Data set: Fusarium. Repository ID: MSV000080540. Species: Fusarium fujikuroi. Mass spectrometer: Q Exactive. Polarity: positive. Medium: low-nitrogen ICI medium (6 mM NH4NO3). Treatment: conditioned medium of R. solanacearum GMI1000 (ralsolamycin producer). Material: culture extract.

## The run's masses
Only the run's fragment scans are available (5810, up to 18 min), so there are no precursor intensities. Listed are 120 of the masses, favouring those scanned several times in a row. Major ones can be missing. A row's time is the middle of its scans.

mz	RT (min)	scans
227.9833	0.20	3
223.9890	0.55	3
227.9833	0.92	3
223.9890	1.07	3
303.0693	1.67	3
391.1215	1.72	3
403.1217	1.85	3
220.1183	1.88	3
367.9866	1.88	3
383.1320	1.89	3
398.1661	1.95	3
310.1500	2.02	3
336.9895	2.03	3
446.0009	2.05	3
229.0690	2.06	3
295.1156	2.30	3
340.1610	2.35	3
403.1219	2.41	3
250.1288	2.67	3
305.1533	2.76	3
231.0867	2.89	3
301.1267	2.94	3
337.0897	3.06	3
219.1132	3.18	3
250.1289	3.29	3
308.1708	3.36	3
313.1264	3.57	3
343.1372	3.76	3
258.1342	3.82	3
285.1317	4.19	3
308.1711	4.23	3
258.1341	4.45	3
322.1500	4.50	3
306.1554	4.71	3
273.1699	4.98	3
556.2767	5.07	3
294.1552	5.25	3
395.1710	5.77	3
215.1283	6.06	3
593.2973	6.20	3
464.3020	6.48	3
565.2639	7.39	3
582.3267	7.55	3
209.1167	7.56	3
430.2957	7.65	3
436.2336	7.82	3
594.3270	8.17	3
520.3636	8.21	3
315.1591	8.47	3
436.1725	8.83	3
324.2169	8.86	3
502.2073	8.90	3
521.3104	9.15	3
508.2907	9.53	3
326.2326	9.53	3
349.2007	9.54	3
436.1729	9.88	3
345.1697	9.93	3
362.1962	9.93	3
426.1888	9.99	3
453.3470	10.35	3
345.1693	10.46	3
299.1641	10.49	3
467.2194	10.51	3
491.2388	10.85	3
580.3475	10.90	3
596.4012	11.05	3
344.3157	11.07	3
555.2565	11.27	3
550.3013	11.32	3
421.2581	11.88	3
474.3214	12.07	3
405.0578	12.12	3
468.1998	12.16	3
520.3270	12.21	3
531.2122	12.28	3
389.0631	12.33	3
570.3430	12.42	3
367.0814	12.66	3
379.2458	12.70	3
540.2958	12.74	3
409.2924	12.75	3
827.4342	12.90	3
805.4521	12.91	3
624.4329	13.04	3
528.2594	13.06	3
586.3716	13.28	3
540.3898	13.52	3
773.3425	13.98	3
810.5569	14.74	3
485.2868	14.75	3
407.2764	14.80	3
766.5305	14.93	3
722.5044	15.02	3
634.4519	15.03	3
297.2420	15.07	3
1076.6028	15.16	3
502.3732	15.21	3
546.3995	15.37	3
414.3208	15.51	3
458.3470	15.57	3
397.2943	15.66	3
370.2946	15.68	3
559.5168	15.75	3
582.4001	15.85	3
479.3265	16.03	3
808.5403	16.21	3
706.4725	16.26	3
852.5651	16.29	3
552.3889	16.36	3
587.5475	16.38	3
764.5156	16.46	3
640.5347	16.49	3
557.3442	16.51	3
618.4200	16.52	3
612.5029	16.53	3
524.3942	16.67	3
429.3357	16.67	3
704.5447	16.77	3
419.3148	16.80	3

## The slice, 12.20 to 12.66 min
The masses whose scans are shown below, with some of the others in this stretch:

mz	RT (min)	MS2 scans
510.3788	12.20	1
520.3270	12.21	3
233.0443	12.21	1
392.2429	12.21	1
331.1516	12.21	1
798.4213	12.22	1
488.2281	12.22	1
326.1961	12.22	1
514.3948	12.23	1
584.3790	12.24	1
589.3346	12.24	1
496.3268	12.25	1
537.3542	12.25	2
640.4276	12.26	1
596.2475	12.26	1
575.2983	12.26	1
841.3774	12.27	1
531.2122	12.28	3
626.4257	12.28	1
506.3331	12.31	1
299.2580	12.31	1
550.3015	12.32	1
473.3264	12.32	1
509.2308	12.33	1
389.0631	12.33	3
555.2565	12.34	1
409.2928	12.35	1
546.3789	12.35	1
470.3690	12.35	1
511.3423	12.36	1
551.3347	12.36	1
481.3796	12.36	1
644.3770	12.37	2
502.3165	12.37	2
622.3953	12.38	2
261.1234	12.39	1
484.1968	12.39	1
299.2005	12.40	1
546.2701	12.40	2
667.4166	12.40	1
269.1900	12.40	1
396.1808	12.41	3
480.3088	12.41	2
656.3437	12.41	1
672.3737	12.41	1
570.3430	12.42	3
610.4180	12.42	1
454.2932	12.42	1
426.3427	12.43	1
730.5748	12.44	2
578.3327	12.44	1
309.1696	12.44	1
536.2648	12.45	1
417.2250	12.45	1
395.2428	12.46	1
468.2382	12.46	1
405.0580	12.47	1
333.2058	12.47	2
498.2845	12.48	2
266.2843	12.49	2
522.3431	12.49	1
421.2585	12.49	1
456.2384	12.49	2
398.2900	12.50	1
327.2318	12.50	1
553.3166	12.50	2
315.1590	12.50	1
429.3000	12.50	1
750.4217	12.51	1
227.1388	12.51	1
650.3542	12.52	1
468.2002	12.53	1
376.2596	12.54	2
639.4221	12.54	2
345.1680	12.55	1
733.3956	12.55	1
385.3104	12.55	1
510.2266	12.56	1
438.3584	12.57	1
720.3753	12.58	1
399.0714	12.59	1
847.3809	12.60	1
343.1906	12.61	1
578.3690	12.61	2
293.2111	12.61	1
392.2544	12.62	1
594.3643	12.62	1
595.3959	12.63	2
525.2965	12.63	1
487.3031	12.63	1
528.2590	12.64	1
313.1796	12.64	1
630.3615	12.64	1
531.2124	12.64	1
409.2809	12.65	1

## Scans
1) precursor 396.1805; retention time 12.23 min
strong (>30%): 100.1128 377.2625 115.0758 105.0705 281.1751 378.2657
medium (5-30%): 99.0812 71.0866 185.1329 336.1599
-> Ion formula probably C23H26NO5+. A better scan would help confirm this.

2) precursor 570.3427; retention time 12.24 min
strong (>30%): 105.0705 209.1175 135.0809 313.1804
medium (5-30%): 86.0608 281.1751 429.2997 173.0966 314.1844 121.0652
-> By mass alone: 105.0705 C8H9+, 86.0608 C4H8NO+.

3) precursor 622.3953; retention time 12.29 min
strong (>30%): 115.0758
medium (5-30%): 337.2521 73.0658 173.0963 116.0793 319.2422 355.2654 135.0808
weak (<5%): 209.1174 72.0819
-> Ion formula probably C34H56NO9+.

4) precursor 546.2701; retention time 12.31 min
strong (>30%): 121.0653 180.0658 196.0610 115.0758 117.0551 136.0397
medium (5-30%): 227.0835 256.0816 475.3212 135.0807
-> C29H40NO9+; most likely C29H39NO9 as [M+H]+. No structure assigned. A better scan would help confirm this.

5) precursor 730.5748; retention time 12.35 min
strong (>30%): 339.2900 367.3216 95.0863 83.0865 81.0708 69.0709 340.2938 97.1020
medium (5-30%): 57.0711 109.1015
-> Composition C41H81NO7P+; not identified further. Class: Glycerophospholipids.

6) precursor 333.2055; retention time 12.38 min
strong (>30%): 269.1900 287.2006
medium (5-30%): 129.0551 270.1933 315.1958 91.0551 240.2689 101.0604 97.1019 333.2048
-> Composition C20H29O4+; not identified further.

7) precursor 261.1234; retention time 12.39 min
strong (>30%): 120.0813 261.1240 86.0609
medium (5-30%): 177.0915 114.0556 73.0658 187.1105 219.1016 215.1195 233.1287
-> Composition C14H17N2O3+; not identified further.

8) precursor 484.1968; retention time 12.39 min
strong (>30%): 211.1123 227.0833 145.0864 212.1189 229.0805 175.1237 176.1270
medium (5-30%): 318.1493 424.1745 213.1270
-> Unknown.

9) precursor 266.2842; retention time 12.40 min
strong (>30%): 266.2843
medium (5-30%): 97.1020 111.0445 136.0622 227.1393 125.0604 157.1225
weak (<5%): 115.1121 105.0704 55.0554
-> Ion formula probably C18H36N+.

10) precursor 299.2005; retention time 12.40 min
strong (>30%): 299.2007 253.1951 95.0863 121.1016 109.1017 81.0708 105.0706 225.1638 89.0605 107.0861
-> Composition C20H27O2+; not identified further.

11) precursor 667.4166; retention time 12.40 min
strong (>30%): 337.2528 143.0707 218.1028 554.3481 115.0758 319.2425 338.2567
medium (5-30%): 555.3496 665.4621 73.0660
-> C35H59N2O10+; most likely C35H55NO10 as [M+NH4]+. No structure assigned.

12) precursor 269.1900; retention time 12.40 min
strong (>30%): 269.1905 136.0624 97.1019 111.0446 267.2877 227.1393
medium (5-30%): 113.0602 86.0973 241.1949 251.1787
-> Neutral losses: CO to 241.1949. By mass alone: 97.1019 C7H13+.

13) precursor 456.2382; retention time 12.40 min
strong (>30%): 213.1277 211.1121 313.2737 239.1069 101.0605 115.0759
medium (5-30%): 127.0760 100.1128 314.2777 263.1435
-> Ion formula probably C26H34NO6+.
Structure candidates for C26H33NO6 [M+H]+, most likely first: Erythroskyrin, CC1CC2OC(C=CC=CC=CC=CC=CC(O)=C3C(=O)C(C(C)C)N(C)C3=O)C(O)C2O1 19% | none of these 81%

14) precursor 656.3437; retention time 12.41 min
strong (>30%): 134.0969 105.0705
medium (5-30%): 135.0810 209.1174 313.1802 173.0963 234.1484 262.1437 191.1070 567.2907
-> Tentative formulas, best first: C36H50NO10+ 0.38. By mass alone: 134.0969 C9H12N+, 105.0705 C8H9+.

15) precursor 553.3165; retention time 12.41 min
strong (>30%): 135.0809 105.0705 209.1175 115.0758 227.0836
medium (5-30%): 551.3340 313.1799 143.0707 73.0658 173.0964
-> By mass alone: 115.0758 C6H11O2+, 105.0705 C8H9+, 73.0658 C4H9O+.

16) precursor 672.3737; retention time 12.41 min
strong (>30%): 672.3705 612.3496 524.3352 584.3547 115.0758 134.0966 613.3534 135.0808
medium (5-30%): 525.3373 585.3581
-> Elutes with scan 11, and together they fit one molecule, C35H55NO10, as [M+NH4]+ there and [M+Na]+ here. The ion is then C35H55NNaO10+.

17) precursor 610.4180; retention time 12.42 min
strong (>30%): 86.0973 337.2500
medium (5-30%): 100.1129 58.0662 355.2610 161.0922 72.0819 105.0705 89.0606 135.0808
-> C31H56N5O7+; most likely C31H55N5O7 as [M+H]+. No structure assigned.

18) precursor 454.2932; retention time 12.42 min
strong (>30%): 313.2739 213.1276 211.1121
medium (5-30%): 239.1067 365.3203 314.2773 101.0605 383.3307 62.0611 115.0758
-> Lipid: LPE 16:0 (C21H44NO7P, [M+H]+). The spectrum gives chain length, not branching or attachment site.

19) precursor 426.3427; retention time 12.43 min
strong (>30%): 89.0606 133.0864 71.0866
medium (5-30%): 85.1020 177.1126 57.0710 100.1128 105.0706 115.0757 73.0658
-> [M+NH4]+ of C21H44O7; a weak lead is CCCCCCCCCOCCOCCOCCOCCOCCOCCO or something close to it. A better scan would help confirm this.
Structure candidates for C21H44O7 [M+NH4]+, most likely first: CCCCCCCCCOCCOCCOCCOCCOCCOCCO 30% | CC(C)CCCCCCOCCOCCOCCOCCOCCOCCO (in silico) 3% | none of these 67%

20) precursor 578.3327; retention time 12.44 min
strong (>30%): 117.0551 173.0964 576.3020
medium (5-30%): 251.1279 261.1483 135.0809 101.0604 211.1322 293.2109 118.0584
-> C31H48NO9+; most likely C31H44O9 as [M+NH4]+. No structure assigned.

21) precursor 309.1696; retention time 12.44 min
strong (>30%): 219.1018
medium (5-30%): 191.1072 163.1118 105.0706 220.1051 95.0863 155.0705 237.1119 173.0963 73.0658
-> C17H25O5+; most likely C17H24O5 as [M+H]+. No structure assigned.

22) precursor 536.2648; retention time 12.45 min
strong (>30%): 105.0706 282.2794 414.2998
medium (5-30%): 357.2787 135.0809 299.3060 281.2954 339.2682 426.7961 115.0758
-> Ion formula probably C26H43NNaO7S+. The call may need more than this one scan.

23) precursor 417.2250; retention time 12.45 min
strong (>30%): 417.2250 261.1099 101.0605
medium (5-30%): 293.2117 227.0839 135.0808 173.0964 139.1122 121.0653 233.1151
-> By mass alone: 139.1122 C9H15O+, 101.0605 C5H9O2+.

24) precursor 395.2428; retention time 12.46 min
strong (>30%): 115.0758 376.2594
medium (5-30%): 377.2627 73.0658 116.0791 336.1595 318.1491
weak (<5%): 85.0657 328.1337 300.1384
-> Ion formula probably C22H35O6+.
Structure candidates for C22H34O6 [M+H]+, most likely first: COC(=O)CCCCOc1cccc(CCCCCCO)c1CCC(=O)OC 17% | COC(=O)CCCCOc1ccccc1CC(CCCCCCO)C(=O)OC 13% | CCOC(=O)C(C)(C)C(CC1CC(CC)OC(c2ccccc2)O1)OCOC 4% | none of these 66%

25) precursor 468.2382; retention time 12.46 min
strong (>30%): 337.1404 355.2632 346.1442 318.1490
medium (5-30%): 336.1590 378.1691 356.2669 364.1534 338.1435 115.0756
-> Unknown.

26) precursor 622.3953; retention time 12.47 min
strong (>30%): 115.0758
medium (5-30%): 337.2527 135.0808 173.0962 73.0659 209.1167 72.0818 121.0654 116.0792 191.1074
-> Ion formula probably C34H56NO9+.

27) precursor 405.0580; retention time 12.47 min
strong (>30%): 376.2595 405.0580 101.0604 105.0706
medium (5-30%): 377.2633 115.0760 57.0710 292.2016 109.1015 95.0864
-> By mass alone: 115.0760 C6H11O2+, 109.1015 C8H13+, 105.0706 C8H9+, 101.0604 C5H9O2+, 95.0864 C7H11+.

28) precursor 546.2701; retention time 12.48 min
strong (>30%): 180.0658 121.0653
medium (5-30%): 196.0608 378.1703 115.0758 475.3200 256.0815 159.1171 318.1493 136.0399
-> C29H40NO9+; most likely C29H39NO9 as [M+H]+. No structure assigned. A better scan would help confirm this.

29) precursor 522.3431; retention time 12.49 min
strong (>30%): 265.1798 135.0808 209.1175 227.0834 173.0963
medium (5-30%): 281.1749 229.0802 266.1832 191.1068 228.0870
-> No confident match or formula.

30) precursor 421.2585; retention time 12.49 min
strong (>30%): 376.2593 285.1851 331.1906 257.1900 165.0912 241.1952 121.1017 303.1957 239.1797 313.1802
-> Composition C24H37O6+; not identified further.

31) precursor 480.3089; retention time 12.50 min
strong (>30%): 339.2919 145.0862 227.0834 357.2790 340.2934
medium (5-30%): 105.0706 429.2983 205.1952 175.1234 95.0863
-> Lipid: LPE 18:1 (C23H46NO7P, [M+H]+). Double-bond position and branching are not determined.

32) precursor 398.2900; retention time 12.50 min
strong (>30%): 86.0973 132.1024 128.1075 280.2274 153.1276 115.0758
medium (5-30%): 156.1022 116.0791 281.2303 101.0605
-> C22H40NO5+; most likely C22H39NO5 as [M+H]+. No structure assigned.

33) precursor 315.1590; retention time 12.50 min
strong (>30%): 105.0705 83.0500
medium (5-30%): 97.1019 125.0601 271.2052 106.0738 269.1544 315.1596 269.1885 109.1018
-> Composition C19H23O4+; not identified further.

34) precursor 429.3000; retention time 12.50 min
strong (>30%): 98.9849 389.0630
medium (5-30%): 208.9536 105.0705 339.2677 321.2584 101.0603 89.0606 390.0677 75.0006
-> Ion formula probably C27H41O4+. Much of the strong signal is not assigned to this ion.

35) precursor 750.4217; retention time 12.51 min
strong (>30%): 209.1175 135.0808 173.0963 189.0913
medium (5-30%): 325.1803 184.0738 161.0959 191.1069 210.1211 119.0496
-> [M+NH4]+ of C43H56O10; a weak lead is CC(C)(c1ccc(OCC(O)CO)cc1)c1ccc(OCC(O)CCCC(O)COc2ccc(C(C)(C)c3ccc(OCC(O)CO)cc3)cc2)cc1 or something close to it.

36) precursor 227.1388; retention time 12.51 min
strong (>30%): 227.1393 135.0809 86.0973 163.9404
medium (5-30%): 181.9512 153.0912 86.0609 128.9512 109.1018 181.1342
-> C11H19N2O3+; most likely C11H18N2O3 as [M+H]+. No structure assigned.

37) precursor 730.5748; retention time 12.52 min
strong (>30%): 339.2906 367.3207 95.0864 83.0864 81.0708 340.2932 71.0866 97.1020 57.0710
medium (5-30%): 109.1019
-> Composition C41H81NO7P+; not identified further.

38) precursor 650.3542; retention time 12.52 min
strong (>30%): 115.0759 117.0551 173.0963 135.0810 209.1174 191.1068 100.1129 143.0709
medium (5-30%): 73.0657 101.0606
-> Tentative formulas, best first: C34H52NO11+ 0.45. By mass alone: 143.0709 C7H11O3+, 117.0551 C5H9O3+, 115.0759 C6H11O2+, 100.1129 C6H14N+, 73.0657 C4H9O+.

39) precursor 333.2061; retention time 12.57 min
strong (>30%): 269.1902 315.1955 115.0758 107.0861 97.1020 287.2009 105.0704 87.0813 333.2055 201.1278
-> Composition C20H29O4+; not identified further.

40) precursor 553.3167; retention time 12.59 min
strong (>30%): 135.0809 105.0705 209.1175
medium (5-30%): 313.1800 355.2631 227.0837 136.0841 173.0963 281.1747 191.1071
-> By mass alone: 105.0705 C8H9+.

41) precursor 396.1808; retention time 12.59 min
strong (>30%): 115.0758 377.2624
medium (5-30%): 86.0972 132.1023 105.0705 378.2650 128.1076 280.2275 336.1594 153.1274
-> Ion formula probably C23H26NO5+. A better scan would help confirm this.

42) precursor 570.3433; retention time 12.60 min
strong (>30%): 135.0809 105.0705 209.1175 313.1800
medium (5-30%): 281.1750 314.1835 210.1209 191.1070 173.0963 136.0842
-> By mass alone: 105.0705 C8H9+.

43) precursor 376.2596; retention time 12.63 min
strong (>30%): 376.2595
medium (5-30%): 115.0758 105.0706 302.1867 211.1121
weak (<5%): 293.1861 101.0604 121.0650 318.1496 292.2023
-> C21H34N3O3+; most likely C21H33N3O3 as [M+H]+. No structure assigned.
Structure candidates for C21H33N3O3 [M+H]+, most likely first: CC(C)(C)C(=O)Nc1cc(NC(=O)C(C)(C)C)cc(NC(=O)C(C)(C)C)c1 24% | none of these 76%

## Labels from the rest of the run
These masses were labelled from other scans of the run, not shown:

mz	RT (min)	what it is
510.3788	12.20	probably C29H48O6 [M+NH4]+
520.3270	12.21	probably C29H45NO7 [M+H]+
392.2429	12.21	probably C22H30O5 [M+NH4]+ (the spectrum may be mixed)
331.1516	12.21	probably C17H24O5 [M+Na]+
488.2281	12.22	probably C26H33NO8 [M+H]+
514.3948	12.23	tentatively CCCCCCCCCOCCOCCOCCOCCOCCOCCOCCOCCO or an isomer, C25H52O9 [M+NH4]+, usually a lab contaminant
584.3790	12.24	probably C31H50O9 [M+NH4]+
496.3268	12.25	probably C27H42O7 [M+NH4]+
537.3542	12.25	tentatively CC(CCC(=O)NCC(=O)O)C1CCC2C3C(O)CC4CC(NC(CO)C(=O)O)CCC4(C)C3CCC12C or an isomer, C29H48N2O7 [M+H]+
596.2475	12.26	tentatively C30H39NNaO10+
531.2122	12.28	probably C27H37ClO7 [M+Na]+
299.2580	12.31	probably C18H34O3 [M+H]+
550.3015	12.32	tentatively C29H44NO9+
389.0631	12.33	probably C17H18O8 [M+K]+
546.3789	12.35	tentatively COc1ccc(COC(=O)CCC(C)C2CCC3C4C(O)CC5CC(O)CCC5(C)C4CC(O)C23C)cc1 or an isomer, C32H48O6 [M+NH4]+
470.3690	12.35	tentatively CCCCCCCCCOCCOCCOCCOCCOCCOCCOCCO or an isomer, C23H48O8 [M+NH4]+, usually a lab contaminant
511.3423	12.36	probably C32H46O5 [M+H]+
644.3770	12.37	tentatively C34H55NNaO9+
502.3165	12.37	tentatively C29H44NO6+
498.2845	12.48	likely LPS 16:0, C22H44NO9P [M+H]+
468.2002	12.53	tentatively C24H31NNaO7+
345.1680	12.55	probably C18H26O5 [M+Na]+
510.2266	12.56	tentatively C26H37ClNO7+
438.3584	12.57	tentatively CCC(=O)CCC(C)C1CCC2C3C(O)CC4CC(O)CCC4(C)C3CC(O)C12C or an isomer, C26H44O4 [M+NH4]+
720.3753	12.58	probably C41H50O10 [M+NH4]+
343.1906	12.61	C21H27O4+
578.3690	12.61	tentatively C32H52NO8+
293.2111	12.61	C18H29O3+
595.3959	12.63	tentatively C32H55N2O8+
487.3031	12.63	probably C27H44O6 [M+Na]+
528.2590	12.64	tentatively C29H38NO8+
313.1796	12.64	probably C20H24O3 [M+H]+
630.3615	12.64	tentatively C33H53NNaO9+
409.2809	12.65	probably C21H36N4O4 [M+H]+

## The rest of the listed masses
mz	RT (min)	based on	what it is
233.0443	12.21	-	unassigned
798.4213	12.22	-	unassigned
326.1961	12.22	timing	probably [M+NH4]+ of the molecule that gives 331.1516 (C17H24O5)
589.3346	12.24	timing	probably [M+Na]+ of the molecule that gives 584.3790 (C31H50O9)
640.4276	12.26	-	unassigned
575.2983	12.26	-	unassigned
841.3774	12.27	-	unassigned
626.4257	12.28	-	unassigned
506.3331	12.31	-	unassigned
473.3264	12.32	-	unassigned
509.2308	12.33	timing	probably [M+H]+ of the molecule that gives 531.2122 (C27H37ClO7)
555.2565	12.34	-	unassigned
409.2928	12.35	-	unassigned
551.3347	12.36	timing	probably [M+Na]+ of the molecule that gives 546.3789 (C32H48O6)
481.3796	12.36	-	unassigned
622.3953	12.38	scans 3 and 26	tentatively C34H56NO9+
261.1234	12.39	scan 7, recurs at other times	C14H17N2O3+ (perhaps background, or a peak's tail)
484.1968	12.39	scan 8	unassigned
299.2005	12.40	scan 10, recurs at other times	C20H27O2+ (perhaps background, or a peak's tail)
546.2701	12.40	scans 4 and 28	probably C29H39NO9 [M+H]+
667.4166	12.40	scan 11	probably C35H55NO10 [M+NH4]+
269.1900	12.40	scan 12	unassigned
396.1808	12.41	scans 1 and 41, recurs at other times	tentatively C23H26NO5+ (perhaps background, or a peak's tail)
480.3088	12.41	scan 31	LPE 18:1, C23H46NO7P [M+H]+
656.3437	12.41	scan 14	unassigned
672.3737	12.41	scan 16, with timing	probably [M+Na]+ of the molecule that gives 667.4166 (C35H55NO10)
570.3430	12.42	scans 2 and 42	unassigned
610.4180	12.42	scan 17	probably C31H55N5O7 [M+H]+
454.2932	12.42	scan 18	LPE 16:0, C21H44NO7P [M+H]+
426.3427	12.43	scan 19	tentatively CCCCCCCCCOCCOCCOCCOCCOCCOCCO or an isomer, C21H44O7 [M+NH4]+, usually a lab contaminant
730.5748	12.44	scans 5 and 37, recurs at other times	C41H81NO7P+ (perhaps background, or a peak's tail)
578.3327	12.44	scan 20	probably C31H44O9 [M+NH4]+
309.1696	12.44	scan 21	probably C17H24O5 [M+H]+
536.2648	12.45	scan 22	tentatively C26H43NNaO7S+
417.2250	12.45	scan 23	unassigned
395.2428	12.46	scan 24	tentatively C22H35O6+
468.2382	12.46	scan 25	unassigned
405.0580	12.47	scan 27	unassigned
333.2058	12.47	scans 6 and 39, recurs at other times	C20H29O4+ (perhaps background, or a peak's tail)
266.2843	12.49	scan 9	tentatively C18H36N+
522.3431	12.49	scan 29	unassigned
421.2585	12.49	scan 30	C24H37O6+
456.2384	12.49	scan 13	tentatively C26H34NO6+
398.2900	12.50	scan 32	probably C22H39NO5 [M+H]+
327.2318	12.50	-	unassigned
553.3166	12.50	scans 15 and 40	unassigned
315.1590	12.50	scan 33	C19H23O4+
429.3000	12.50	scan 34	tentatively C27H41O4+ (the spectrum may be mixed)
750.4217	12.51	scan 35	tentatively CC(C)(c1ccc(OCC(O)CO)cc1)c1ccc(OCC(O)CCCC(O)COc2ccc(C(C)(C)c3ccc(OCC(O)CO)cc3)cc2)cc1 or an isomer, C43H56O10 [M+NH4]+
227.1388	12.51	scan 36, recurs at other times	probably C11H18N2O3 [M+H]+ (perhaps background, or a peak's tail)
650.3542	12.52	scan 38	unassigned
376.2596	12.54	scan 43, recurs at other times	probably C21H33N3O3 [M+H]+ (perhaps background, or a peak's tail)
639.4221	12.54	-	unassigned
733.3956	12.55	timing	probably [M+H]+ of the molecule that gives 750.4217 (C43H56O10)
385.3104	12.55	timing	probably [M+H-2H2O]+ of the molecule that gives 438.3584 (C26H44O4)
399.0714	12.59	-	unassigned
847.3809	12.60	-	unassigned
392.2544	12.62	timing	probably [M+H-NH3]+ of the molecule that gives 409.2809 (C21H36N4O4)
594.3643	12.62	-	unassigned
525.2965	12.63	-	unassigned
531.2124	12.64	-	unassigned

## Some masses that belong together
- At 12.21 min, 2 masses probably come from one molecule, C17H24O5: 331.1516 [M+Na]+ and 326.1961 [M+NH4]+.
- At 12.24 min, 2 masses probably come from one molecule, C31H50O9: 584.3790 [M+NH4]+ and 589.3346 [M+Na]+.
- At 12.28 min, 2 masses probably come from one molecule, C27H37ClO7: 531.2122 [M+Na]+ and 509.2308 [M+H]+.
- At 12.35 min, 2 masses probably come from one molecule, tentatively COc1ccc(COC(=O)CCC(C)C2CCC3C4C(O)CC5CC(O)CCC5(C)C4CC(O)C23C)cc1 or an isomer (C32H48O6): 546.3789 [M+NH4]+ and 551.3347 [M+Na]+.
- At 12.40 min, 2 masses probably come from one molecule, C35H55NO10: 667.4166 [M+NH4]+ and 672.3737 [M+Na]+.
- At 12.51 min, 2 masses probably come from one molecule, tentatively CC(C)(c1ccc(OCC(O)CO)cc1)c1ccc(OCC(O)CCCC(O)COc2ccc(C(C)(C)c3ccc(OCC(O)CO)cc3)cc2)cc1 or an isomer (C43H56O10): 750.4217 [M+NH4]+ and 733.3956 [M+H]+.
- At 12.57 min, 2 masses probably come from one molecule, tentatively CCC(=O)CCC(C)C1CCC2C3C(O)CC4CC(O)CCC4(C)C3CC(O)C12C or an isomer (C26H44O4): 438.3584 [M+NH4]+ and 385.3104 [M+H-2H2O]+.
- At 12.65 min, 2 masses probably come from one molecule, C21H36N4O4: 409.2809 [M+H]+ and 392.2544 [M+H-NH3]+.